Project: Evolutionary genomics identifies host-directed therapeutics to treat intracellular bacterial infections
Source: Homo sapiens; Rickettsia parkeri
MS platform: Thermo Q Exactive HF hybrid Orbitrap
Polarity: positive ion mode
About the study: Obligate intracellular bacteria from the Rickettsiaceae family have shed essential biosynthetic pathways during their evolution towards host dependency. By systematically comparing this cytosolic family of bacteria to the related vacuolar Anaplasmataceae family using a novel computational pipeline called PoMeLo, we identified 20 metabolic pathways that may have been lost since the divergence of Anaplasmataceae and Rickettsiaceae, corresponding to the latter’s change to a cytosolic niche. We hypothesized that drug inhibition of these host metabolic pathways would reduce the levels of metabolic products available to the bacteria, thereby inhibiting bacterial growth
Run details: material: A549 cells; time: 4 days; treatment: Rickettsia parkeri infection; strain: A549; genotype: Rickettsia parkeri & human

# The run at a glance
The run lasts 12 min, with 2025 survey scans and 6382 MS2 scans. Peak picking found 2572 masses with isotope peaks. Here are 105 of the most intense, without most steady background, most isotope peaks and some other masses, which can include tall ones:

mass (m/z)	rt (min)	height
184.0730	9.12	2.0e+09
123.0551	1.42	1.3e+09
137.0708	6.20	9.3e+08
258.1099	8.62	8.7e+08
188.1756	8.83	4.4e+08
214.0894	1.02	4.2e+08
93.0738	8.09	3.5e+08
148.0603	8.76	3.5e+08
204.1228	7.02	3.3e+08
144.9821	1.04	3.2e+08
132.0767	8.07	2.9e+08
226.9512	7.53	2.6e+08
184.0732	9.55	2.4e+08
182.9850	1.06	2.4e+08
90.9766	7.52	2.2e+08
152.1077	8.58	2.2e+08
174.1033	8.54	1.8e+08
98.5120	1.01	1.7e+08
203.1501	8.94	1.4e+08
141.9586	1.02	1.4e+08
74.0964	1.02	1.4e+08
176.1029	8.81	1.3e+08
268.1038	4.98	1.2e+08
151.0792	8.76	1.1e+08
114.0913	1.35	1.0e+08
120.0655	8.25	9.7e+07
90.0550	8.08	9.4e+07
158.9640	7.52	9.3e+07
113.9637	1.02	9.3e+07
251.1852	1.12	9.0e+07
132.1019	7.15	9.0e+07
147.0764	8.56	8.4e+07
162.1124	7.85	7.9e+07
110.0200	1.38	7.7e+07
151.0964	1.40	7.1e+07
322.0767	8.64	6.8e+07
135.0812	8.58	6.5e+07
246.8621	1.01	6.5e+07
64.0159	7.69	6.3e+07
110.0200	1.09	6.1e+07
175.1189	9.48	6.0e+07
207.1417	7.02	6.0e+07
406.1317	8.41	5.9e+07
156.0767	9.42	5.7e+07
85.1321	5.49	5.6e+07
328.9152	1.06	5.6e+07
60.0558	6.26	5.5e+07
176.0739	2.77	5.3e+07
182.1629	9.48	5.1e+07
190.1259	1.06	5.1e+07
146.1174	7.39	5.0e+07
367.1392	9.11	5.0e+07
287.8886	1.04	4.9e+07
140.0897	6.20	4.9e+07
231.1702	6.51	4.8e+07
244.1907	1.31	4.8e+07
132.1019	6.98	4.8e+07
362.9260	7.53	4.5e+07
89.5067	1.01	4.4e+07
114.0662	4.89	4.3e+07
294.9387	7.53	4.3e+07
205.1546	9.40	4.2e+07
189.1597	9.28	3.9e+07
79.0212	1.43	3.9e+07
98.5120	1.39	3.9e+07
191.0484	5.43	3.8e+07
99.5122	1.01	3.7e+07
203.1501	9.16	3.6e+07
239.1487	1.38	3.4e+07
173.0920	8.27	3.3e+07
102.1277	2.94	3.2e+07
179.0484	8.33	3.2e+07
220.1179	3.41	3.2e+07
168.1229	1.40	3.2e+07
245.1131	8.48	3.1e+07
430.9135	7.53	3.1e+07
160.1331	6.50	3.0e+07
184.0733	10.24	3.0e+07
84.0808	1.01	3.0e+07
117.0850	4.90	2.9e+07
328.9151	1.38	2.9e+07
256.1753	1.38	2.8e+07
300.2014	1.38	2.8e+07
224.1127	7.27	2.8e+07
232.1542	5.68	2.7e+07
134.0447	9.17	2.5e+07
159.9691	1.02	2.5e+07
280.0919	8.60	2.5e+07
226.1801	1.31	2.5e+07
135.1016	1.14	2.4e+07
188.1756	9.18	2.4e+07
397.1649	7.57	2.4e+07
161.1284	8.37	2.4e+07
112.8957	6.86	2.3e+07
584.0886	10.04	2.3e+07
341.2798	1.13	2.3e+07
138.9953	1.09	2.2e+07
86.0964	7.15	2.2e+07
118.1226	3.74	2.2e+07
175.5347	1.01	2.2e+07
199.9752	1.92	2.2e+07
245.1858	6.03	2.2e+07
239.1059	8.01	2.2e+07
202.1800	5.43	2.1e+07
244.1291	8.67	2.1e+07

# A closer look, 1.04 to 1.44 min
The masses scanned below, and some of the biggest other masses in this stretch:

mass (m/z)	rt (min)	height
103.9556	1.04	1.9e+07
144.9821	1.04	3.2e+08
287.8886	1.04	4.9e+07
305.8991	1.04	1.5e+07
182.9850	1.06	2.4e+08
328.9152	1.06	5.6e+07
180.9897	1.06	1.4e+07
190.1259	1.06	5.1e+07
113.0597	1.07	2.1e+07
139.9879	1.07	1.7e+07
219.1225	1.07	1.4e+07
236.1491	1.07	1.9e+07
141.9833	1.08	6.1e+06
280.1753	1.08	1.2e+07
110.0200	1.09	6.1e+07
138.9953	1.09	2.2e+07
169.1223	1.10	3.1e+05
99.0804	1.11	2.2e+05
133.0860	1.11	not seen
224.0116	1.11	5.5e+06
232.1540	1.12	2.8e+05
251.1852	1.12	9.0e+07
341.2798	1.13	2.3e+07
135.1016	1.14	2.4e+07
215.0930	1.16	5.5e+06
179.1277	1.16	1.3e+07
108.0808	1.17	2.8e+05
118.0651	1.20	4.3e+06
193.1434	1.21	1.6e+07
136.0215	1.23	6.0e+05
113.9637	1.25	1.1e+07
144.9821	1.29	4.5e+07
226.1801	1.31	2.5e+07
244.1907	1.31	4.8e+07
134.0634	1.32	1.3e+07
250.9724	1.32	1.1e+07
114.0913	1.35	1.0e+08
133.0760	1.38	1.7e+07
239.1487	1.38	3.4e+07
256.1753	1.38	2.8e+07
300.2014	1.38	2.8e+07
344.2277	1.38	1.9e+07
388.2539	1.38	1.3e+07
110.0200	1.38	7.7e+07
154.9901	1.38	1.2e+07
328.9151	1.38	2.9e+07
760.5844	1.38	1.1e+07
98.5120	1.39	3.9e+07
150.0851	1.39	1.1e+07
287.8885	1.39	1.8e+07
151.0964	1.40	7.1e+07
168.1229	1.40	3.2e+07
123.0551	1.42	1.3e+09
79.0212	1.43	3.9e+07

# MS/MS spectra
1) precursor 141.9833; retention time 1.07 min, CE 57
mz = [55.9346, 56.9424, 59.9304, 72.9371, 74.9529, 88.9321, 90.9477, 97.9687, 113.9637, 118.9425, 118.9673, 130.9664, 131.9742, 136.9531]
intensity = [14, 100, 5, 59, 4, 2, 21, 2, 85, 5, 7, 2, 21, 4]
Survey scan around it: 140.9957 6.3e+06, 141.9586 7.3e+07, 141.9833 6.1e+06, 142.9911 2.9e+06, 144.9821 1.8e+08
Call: Likely inorganic or metal-containing ion. Confidence 0.80. The spectrum may be mixed.

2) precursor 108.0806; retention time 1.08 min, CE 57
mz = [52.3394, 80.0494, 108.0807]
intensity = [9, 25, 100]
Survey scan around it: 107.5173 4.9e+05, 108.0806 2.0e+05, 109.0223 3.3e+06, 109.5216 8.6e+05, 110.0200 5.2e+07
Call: Ion formula C7H10N+; adduct and structure open. A better scan would help confirm this. Confidence 0.97. The spectrum may be mixed.
Candidates, with the chance of each:
- 0.17 1-ethylpyridin-1-ium, CC[n+]1ccccc1 as [M]+
- 0.10 3-ethylpyridine, CCc1cccnc1 as [M+H]+
- 0.73 something else
Assigned peaks:
- 108.0807 precursor
- 80.0494 C5H6N+ (loss of C2H4)

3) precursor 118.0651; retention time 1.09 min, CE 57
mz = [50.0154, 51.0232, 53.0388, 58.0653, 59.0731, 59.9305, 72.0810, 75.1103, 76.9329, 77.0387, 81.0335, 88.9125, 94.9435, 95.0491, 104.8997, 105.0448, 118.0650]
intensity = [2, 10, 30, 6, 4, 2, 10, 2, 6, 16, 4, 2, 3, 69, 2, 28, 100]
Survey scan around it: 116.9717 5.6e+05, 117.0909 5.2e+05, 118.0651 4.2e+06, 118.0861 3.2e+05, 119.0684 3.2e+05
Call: Ion formula C8H8N+; adduct and structure open.

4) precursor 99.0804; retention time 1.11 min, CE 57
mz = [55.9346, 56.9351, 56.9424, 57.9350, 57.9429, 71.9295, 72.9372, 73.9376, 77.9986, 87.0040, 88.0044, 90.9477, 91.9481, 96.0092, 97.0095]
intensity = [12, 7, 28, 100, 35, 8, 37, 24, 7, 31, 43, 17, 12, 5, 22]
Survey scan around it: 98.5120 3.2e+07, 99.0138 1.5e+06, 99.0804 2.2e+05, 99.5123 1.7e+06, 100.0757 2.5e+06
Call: Likely inorganic or metal-containing ion. Confidence 0.80. The spectrum may be mixed.

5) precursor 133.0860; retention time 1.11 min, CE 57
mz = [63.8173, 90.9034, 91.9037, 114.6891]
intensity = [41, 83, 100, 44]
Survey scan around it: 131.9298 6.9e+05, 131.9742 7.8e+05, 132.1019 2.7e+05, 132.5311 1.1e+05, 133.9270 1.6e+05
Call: Ion formula C6H13O3+; adduct and structure open. A better scan would help confirm this. Some main peaks are unassigned, so the spectrum may be mixed.

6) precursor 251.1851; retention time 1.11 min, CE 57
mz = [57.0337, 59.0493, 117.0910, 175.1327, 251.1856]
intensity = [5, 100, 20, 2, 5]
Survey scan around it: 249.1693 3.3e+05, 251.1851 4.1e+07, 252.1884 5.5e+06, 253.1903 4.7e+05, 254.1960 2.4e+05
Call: Tentatively Tetrapropylene glycol, CC(O)COC(C)COC(C)COC(C)CO (C12H26O5, [M+H]+). Confidence 0.54.
Candidates for C12H26O5 [M+H]+, with the chance of each:
- 0.54 Tetrapropylene glycol, CC(O)COC(C)COC(C)COC(C)CO
- 0.07 CC(O)COCC(C)OC(C)COCC(C)O
- 0.06 1-[2-[2-(2-hydroxypropoxy)propoxy]propoxy]propan-2-ol, CC(O)COCC(C)OCC(C)OCC(C)O
- 0.04 3-[3-[3-(3-hydroxypropoxy)propoxy]propoxy]propan-1-ol, OCCCOCCCOCCCOCCCO
- 0.29 something else
Assigned peaks:
- 251.1856 precursor
- 117.0910 C6H13O2+
- 59.0493 C3H7O+
- 57.0337 C3H5O+

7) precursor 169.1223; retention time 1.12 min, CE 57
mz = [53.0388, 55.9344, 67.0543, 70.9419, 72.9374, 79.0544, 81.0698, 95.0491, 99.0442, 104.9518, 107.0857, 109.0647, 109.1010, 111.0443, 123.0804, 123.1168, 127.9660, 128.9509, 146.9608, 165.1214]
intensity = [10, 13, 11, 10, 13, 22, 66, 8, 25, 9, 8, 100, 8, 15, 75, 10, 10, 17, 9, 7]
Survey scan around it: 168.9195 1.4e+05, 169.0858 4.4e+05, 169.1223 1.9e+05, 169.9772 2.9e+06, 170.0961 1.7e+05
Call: Ion C10H17O2+, likely [M+H]+ of C10H16O2; structure open. A better scan would help confirm this. Confidence 0.77. The spectrum may be mixed.
Assigned peaks:
- 123.1168 C9H15+ (loss of CH2O2)
- 123.0804 C8H11O+ (loss of C2H6O)
- 111.0443 C6H7O2+ (loss of C4H10)
- 109.1010 C8H13+ (loss of C2H4O2)
- 109.0647 C7H9O+ (loss of C3H8O)
- 107.0857 C8H11+ (loss of C2H6O2)
- 99.0442 C5H7O2+ (loss of C5H10)
- 95.0491 C6H7O+ (loss of C4H10O)
- 81.0698 C6H9+ (loss of C4H8O2)
- 79.0544 C6H7+ (loss of C4H10O2)
- 67.0543 C5H7+
- 53.0388 C4H5+

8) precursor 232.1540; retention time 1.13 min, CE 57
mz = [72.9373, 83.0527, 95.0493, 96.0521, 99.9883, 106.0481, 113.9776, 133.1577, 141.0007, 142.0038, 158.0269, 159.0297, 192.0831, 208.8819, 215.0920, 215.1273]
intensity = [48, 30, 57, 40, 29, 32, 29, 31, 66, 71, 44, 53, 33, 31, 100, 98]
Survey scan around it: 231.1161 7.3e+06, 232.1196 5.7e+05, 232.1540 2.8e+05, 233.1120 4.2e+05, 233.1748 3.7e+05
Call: Best ion formula, uncertain: C11H22NO4+. A better scan would help confirm this. Some main peaks are unassigned, so the spectrum may be mixed. The spectrum may be mixed.

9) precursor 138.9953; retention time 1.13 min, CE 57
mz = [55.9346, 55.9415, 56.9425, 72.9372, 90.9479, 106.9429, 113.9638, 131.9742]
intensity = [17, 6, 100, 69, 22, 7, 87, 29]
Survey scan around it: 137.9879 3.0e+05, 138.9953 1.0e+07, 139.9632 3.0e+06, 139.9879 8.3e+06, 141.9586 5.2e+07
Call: Likely inorganic or metal-containing ion. Confidence 0.80.

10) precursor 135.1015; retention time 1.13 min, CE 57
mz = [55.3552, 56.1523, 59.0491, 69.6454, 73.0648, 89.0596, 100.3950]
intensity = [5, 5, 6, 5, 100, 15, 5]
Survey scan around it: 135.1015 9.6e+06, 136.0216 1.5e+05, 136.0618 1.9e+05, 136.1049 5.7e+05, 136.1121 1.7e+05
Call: Likely 2-(2-Ethoxyethoxy)ethanol, CCOCCOCCO (C6H14O3, [M+H]+). Confidence 0.80. Class: Organooxygen compounds.
Candidates for C6H14O3 [M+H]+, with the chance of each:
- 0.80 2-(2-Ethoxyethoxy)ethanol, CCOCCOCCO
- 0.20 something else
Assigned peaks:
- 89.0596 C4H9O2+ (loss of C2H6O)
- 73.0648 C4H9O+ (loss of C2H6O2)
- 59.0491 C3H7O+ (loss of C3H8O2)

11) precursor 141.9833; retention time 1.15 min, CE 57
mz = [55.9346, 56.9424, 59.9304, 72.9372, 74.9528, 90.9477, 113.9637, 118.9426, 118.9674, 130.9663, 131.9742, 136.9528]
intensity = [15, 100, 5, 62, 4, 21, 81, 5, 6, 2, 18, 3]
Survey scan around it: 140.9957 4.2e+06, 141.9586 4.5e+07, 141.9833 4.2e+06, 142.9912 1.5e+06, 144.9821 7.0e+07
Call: Likely inorganic or metal-containing ion. Confidence 0.80. The spectrum may be mixed.

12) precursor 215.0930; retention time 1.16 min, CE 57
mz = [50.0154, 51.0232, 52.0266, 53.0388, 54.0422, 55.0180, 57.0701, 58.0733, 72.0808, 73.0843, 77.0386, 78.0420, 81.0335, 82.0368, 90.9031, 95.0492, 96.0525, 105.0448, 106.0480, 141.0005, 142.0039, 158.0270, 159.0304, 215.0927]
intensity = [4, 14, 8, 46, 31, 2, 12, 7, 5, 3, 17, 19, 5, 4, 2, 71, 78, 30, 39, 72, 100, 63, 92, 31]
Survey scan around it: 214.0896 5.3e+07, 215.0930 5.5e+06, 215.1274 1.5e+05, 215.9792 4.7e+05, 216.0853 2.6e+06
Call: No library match. Formula: undetermined. Neutral losses: C4H8 to 159.0304. Low-mass fragments fit 105.0448 C6H5N2+, 95.0492 C6H7O+, 77.0386 C6H5+, 57.0701 C4H9+, 53.0388 C4H5+, 51.0232 C4H3+.

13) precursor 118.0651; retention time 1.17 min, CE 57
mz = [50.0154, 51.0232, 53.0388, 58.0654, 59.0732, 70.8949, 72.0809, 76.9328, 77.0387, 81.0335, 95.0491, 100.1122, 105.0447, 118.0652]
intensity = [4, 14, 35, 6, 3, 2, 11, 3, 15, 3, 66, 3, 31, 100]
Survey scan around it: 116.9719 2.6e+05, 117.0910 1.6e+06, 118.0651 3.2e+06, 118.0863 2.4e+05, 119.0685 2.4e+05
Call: Ion formula C8H8N+; adduct and structure open.

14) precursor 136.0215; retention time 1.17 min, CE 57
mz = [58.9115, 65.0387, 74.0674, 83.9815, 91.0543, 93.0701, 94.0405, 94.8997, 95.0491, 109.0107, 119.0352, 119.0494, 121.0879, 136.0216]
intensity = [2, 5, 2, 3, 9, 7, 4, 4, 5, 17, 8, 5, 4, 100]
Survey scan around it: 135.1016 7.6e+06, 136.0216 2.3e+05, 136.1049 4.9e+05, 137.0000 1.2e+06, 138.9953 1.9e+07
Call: Best ion formula, uncertain: C7H6NS+. The spectrum may be mixed.

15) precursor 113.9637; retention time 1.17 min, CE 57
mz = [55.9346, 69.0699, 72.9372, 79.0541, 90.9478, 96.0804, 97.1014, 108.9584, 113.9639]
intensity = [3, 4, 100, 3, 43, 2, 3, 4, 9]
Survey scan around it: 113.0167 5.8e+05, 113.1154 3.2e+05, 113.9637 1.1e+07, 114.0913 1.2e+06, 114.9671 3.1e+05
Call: Likely iron adduct ion: FeC2H4NO+. Confidence 0.97.

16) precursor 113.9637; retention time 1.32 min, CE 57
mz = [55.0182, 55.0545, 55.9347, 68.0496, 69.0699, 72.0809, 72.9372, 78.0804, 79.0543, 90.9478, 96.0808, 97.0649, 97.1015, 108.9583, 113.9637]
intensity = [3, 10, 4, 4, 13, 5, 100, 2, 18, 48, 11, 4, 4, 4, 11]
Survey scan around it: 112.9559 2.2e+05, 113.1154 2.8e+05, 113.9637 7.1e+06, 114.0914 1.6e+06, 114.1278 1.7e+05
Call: Likely iron adduct ion: FeC2H4NO+. Confidence 0.97.

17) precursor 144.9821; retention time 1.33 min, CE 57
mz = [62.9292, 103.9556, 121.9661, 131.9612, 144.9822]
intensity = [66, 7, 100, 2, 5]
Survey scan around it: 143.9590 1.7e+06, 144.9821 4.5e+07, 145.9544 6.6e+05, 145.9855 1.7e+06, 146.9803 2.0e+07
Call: Likely inorganic or metal-containing ion. Confidence 0.80.

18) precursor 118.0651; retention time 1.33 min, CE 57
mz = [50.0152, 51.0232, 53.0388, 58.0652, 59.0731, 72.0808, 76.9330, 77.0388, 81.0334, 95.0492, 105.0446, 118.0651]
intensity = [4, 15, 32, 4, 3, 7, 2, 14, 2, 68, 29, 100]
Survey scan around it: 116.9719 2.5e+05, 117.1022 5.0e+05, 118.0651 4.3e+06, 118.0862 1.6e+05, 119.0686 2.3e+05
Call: Ion formula C8H8N+; adduct and structure open.

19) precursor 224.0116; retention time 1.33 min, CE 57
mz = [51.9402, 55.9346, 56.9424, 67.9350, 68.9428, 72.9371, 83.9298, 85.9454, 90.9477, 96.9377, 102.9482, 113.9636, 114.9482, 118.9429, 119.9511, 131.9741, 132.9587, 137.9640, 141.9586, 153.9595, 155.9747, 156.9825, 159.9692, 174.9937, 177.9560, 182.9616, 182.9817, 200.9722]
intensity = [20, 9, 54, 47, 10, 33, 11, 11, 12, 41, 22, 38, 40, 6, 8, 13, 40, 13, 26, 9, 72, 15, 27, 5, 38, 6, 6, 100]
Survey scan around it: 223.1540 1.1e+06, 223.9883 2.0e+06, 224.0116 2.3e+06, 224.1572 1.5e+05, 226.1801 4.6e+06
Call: Likely inorganic or metal-containing ion. Confidence 0.80. The spectrum may be mixed.

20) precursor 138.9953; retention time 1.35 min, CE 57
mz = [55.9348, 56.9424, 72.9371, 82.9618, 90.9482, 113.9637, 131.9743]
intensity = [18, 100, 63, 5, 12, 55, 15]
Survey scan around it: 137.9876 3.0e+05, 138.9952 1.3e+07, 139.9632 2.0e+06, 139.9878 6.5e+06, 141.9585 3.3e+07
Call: Likely inorganic or metal-containing ion. Confidence 0.80.

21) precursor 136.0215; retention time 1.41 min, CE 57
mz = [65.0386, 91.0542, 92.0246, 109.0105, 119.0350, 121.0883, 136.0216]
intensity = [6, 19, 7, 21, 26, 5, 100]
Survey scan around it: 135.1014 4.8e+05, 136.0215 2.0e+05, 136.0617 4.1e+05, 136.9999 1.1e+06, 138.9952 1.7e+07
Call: Best ion formula, uncertain: C7H6NS+. The spectrum may be mixed.

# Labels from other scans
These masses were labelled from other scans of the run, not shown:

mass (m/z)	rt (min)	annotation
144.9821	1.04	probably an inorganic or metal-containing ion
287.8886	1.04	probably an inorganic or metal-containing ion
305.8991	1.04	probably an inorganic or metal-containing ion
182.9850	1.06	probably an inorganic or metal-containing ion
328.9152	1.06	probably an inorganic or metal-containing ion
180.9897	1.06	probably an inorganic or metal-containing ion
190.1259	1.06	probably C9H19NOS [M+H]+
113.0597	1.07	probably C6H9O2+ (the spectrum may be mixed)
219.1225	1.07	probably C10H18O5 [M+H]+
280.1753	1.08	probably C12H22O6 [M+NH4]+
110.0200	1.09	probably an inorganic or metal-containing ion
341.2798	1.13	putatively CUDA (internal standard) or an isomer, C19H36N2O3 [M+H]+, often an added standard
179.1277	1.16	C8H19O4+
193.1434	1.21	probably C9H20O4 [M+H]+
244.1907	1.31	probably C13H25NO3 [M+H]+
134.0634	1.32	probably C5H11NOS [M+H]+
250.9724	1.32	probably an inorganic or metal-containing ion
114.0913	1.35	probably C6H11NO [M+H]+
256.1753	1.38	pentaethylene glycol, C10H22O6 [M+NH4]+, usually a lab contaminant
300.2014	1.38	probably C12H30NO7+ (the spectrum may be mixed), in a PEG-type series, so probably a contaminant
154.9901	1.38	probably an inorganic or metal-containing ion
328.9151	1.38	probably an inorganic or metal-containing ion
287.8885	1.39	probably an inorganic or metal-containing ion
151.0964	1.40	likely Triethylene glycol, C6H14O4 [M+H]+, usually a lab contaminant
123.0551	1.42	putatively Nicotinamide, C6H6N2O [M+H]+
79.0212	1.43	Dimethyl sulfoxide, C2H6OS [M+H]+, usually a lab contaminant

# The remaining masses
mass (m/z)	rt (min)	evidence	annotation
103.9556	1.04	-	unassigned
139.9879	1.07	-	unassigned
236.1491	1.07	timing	probably [M+NH4]+ of the molecule that gives 219.1225 (C10H18O5)
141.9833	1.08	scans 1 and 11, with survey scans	probably an isotope peak of 139.9879
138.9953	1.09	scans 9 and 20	probably an inorganic or metal-containing ion
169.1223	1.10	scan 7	probably C10H16O2 [M+H]+ (the spectrum may be mixed)
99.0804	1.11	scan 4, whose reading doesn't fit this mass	unassigned
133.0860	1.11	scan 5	probably C6H13O3+ (the spectrum may be mixed) (not in the survey scan, so doubtful)
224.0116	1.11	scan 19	probably an inorganic or metal-containing ion
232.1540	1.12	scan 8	tentatively C11H22NO4+ (the spectrum may be mixed)
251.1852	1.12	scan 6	tentatively Tetrapropylene glycol, C12H26O5 [M+H]+, usually a lab contaminant
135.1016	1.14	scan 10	likely 2-(2-Ethoxyethoxy)ethanol, C6H14O3 [M+H]+, usually a lab contaminant
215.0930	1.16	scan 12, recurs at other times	unassigned (perhaps background, or a peak's tail)
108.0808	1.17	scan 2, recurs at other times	probably C7H10N+ (the spectrum may be mixed) (perhaps background, or a peak's tail)
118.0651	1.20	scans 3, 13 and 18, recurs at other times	probably C8H8N+ (perhaps background, or a peak's tail)
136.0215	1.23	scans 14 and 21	tentatively C7H6NS+ (the spectrum may be mixed)
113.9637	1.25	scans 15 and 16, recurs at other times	probably an iron adduct ion (perhaps background, or a peak's tail)
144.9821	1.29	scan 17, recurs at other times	probably an inorganic or metal-containing ion (perhaps background, or a peak's tail)
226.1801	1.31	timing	probably [M+H-H2O]+ of the molecule that gives 244.1907 (C13H25NO3)
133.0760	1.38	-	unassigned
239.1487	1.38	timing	probably [M+H]+ of the molecule that gives 256.1753 (pentaethylene glycol), usually a lab contaminant
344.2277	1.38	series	likely a PEG-type polymer or detergent, one of a series with steps of C2H4O
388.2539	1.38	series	likely a PEG-type polymer or detergent, one of a series with steps of C2H4O
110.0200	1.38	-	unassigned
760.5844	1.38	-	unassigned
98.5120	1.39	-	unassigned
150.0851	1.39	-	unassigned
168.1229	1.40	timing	probably [M+NH4]+ of the molecule that gives 151.0964 (likely Triethylene glycol), usually a lab contaminant

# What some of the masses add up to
- At 1.07 min, 2 masses probably come from one molecule, C10H18O5: 219.1225 [M+H]+ and 236.1491 [M+NH4]+.
- At 1.31 min, 2 masses probably come from one molecule, C13H25NO3: 244.1907 [M+H]+ and 226.1801 [M+H-H2O]+.
- At 1.38 min, 2 masses probably come from one molecule, pentaethylene glycol (C10H22O6), usually a lab contaminant: 256.1753 [M+NH4]+ and 239.1487 [M+H]+.
- At 1.40 min, 2 masses probably come from one molecule, likely Triethylene glycol (C6H14O4), usually a lab contaminant: 151.0964 [M+H]+ and 168.1229 [M+NH4]+.